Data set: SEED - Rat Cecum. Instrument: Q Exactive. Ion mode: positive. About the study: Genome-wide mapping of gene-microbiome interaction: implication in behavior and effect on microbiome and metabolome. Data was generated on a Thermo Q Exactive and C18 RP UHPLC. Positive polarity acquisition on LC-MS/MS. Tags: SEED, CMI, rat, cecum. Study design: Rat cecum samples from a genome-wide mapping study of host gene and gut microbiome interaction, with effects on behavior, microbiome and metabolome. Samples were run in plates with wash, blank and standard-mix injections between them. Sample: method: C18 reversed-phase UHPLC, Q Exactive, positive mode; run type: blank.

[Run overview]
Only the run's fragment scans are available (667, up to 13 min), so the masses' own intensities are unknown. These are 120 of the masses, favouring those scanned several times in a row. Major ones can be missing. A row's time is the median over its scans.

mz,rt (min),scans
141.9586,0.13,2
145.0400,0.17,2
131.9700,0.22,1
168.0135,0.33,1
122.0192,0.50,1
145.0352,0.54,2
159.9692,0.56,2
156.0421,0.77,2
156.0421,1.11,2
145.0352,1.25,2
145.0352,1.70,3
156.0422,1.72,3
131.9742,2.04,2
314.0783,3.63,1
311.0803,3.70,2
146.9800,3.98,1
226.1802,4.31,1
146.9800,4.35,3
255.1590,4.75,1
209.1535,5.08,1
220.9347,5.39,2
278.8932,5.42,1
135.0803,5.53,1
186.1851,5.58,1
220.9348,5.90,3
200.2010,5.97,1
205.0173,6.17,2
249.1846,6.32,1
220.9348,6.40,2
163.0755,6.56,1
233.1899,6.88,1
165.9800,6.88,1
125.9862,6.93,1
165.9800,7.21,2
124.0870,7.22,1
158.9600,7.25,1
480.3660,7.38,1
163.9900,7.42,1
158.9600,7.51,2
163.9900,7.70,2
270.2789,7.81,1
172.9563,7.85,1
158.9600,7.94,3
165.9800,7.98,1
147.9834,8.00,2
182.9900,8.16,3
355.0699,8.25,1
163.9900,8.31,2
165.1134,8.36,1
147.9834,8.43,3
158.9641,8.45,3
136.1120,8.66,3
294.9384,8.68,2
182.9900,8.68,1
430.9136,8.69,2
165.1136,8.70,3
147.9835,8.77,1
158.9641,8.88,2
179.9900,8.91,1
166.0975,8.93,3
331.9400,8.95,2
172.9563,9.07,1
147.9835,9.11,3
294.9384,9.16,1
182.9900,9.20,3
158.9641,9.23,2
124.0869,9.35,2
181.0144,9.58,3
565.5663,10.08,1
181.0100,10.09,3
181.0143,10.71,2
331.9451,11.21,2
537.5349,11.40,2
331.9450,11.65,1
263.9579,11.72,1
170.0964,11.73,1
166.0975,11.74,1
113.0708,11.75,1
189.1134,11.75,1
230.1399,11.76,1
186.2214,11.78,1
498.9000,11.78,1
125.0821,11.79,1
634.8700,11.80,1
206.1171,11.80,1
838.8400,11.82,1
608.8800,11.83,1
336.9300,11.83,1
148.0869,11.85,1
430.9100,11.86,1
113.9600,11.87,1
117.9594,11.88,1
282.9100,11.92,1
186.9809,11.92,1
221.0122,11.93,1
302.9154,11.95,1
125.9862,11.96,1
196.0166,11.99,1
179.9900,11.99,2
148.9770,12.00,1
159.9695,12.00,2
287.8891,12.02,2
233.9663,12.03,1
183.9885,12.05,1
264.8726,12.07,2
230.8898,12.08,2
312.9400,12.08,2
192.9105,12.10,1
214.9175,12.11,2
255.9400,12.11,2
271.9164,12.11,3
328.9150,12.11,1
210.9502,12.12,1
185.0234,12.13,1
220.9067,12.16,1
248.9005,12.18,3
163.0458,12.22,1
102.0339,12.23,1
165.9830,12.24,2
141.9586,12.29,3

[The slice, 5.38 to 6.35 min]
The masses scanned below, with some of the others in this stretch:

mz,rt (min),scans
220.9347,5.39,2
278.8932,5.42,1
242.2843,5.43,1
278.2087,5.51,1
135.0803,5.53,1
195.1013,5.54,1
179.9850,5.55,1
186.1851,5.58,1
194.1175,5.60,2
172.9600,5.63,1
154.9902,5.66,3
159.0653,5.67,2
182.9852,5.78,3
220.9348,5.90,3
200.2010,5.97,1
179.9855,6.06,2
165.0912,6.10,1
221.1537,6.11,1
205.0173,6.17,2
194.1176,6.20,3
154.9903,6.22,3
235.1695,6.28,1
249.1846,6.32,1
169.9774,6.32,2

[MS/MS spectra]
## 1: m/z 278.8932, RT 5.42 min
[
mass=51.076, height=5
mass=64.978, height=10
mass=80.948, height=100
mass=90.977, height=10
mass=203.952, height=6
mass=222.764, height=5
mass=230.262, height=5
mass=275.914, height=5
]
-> Likely inorganic or metal-containing ion.

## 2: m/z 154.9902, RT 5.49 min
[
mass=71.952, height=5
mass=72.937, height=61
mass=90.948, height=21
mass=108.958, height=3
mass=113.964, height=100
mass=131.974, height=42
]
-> Likely inorganic or metal-containing ion.

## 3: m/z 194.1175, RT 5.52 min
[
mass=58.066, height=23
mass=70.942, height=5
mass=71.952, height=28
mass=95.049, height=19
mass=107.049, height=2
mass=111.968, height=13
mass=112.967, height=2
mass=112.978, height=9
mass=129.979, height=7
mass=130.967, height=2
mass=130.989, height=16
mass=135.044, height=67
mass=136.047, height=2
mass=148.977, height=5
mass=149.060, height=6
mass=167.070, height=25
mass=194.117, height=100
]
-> Likely formula C11H16NO2 ([M]+, ion C11H16NO2+).
Annotated peaks:
  194.117 C11H16NO2+ (precursor)
  149.060 C9H9O2+
  135.044 C8H7O2+
  95.049 C6H7O+
  58.066 C3H8N+
Chance of each structure for C11H16NO2 [M]+:
  0.48 (4-carboxyphenyl)methyl-trimethylazanium, C[N+](C)(C)Cc1ccc(C(=O)O)cc1
  0.03 (3-carboxyphenyl)methyl-trimethylazanium, C[N+](C)(C)Cc1cccc(C(=O)O)c1
  0.49 other

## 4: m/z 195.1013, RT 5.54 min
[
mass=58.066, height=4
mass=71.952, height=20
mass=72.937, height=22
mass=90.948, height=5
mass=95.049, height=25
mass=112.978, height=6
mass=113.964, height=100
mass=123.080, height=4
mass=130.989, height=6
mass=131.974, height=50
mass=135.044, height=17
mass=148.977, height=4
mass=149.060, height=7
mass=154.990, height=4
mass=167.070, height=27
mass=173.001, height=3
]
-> Likely formula C11H14O3 ([M+H]+, ion C11H15O3+). Some main peaks are unassigned, so the spectrum may be mixed.

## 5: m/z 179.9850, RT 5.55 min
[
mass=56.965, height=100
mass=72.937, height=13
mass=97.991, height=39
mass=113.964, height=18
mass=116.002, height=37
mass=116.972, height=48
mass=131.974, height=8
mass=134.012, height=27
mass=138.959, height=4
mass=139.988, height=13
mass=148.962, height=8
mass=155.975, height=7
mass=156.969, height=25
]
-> Likely inorganic or metal-containing ion.

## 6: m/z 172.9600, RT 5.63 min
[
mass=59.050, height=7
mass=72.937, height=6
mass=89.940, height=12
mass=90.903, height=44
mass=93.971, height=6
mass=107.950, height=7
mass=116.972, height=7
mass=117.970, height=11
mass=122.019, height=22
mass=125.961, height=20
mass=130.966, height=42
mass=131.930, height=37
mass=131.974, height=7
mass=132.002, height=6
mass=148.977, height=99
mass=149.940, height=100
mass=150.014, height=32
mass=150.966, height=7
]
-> Likely inorganic or metal-containing ion.

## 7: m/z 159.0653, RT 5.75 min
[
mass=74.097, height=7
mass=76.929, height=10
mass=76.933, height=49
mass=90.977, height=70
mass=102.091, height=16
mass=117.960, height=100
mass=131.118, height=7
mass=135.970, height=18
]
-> Likely inorganic or metal-containing ion.

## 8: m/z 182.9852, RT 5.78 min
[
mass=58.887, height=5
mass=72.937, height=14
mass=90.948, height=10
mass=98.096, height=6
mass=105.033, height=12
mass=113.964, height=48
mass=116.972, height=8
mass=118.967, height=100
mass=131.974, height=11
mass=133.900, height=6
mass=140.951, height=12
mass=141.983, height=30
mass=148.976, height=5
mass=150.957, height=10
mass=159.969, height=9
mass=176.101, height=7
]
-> Likely inorganic or metal-containing ion.

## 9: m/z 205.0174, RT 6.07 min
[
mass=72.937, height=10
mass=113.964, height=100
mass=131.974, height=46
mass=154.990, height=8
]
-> Likely inorganic or metal-containing ion.

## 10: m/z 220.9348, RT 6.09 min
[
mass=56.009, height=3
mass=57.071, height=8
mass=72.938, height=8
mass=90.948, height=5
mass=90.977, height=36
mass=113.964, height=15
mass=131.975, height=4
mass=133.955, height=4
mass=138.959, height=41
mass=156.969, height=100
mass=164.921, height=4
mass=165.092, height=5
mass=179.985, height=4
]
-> Likely inorganic or metal-containing ion.

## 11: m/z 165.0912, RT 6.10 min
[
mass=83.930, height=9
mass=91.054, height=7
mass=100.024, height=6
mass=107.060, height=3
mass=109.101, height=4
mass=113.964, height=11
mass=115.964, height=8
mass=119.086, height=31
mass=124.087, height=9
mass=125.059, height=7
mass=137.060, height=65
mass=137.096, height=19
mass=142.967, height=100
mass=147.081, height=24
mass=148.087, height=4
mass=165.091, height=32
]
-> Likely formula C10H12O2 ([M+H]+, ion C10H13O2+).
Annotated peaks:
  165.091 C10H13O2+ (precursor)
  147.081 C10H11O+
  137.096 C9H13O+
  137.060 C8H9O2+
  125.059 C7H9O2+
  119.086 C9H11+
  91.054 C7H7+
Chance of each structure for C10H12O2 [M+H]+:
  0.26 Thymoquinone, CC1=CC(=O)C(C(C)C)=CC1=O
  0.09 3-methyl-6-propan-2-ylcyclohexa-3,5-diene-1,2-dione, CC1=CC=C(C(C)C)C(=O)C1=O
  0.07 2-methyl-6-propan-2-ylcyclohexa-2,5-diene-1,4-dione, CC1=CC(=O)C=C(C(C)C)C1=O
  0.05 2-ethylidene-4-propan-2-ylcyclopent-4-ene-1,3-dione, CC=C1C(=O)C=C(C(C)C)C1=O
  0.04 2,6-dimethyl-2,3-dihydro-1-benzofuran-4-ol, Cc1cc(O)c2c(c1)OC(C)C2
  0.49 other

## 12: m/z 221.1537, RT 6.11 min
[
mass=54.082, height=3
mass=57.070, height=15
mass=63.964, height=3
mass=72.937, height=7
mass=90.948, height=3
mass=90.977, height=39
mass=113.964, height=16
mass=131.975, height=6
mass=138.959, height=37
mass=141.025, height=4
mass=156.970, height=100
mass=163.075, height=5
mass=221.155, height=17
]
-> Tentative composition C14H21O2+. The call may need more than this one scan. Some main peaks are unassigned, so the spectrum may be mixed.

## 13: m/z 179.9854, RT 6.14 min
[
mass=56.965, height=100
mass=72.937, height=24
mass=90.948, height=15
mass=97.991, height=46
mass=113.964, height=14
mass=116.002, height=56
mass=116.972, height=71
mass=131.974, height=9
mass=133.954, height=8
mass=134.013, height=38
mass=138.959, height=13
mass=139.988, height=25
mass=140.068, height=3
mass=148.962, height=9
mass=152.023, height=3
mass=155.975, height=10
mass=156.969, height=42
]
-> Likely inorganic or metal-containing ion.

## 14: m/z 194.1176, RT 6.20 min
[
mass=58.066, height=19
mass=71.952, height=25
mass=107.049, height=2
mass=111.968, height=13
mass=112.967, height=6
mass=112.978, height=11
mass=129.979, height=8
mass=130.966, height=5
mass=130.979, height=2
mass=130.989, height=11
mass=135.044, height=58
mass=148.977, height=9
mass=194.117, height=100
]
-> Likely formula C11H16NO2 ([M]+, ion C11H16NO2+).

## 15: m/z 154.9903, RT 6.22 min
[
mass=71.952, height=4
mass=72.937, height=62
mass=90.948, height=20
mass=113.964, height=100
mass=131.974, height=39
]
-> Likely inorganic or metal-containing ion.

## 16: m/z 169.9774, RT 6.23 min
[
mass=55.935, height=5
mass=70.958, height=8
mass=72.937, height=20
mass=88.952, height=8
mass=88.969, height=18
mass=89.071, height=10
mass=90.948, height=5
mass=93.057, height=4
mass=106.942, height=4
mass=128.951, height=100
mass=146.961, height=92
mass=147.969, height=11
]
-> Likely inorganic or metal-containing ion.

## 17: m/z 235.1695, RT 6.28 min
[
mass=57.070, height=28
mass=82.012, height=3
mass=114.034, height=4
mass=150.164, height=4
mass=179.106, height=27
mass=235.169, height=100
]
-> [M+H]+ of C15H22O2; a weak lead is 3,5-Ditert-butyl-4-hydroxybenzaldehyde, CC(C)(C)c1cc(C=O)cc(C(C)(C)C)c1O or something close to it.
Annotated peaks:
  235.169 C15H23O2+ (precursor)
  179.106 C11H15O2+
  57.070 C4H9+
Chance of each structure for C15H22O2 [M+H]+:
  0.41 3,5-Ditert-butyl-4-hydroxybenzaldehyde, CC(C)(C)c1cc(C=O)cc(C(C)(C)C)c1O
  0.08 3,5-Di-tert-butylsalicylaldehyde, CC(C)(C)c1cc(C=O)c(O)c(C(C)(C)C)c1
  0.51 other

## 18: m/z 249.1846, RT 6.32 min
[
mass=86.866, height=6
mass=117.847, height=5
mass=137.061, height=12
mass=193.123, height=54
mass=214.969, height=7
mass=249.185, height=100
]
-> Likely formula C16H24O2 ([M+H]+, ion C16H25O2+).
Annotated peaks:
  249.185 C16H25O2+ (precursor)
  193.123 C12H17O2+
  137.061 C8H9O2+
Chance of each structure for C16H24O2 [M+H]+:
  0.08 3',5'-Bis(tert-butyl)-4'-hydroxyacetophenone, CC(=O)c1cc(C(C)(C)C)c(O)c(C(C)(C)C)c1
  0.05 5-tert-butyl-2,2,7-trimethyl-3,4-dihydrochromen-6-ol, Cc1cc2c(c(C(C)(C)C)c1O)CCC(C)(C)O2
  0.87 other

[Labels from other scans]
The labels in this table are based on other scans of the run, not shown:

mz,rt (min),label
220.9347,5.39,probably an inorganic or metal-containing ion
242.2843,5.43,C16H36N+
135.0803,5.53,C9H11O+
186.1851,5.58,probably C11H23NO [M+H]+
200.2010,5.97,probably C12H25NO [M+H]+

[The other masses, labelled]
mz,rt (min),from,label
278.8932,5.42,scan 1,probably an inorganic or metal-containing ion
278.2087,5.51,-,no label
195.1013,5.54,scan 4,probably C11H14O3 [M+H]+ (the spectrum may be mixed)
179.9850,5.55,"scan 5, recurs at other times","probably an inorganic or metal-containing ion (perhaps background, or a peak's tail)"
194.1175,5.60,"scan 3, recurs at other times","probably C11H16NO2 [M]+ (perhaps background, or a peak's tail)"
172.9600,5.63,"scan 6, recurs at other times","probably an inorganic or metal-containing ion (perhaps background, or a peak's tail)"
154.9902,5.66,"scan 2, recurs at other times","probably an inorganic or metal-containing ion (perhaps background, or a peak's tail)"
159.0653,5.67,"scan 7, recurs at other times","probably an inorganic or metal-containing ion (perhaps background, or a peak's tail)"
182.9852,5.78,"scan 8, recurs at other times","probably an inorganic or metal-containing ion (perhaps background, or a peak's tail)"
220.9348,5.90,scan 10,probably an inorganic or metal-containing ion
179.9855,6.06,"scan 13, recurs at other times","probably an inorganic or metal-containing ion (perhaps background, or a peak's tail)"
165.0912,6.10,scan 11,probably C10H12O2 [M+H]+
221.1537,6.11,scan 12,tentatively C14H21O2+ (the spectrum may be mixed)
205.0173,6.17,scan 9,probably an inorganic or metal-containing ion
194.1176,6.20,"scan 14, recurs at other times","probably C11H16NO2 [M]+ (perhaps background, or a peak's tail)"
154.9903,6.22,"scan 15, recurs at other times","probably an inorganic or metal-containing ion (perhaps background, or a peak's tail)"
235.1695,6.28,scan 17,"tentatively 3,5-Ditert-butyl-4-hydroxybenzaldehyde or an isomer, C15H22O2 [M+H]+, usually a lab contaminant"
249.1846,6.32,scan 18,probably C16H24O2 [M+H]+
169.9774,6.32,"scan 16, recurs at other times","probably an inorganic or metal-containing ion (perhaps background, or a peak's tail)"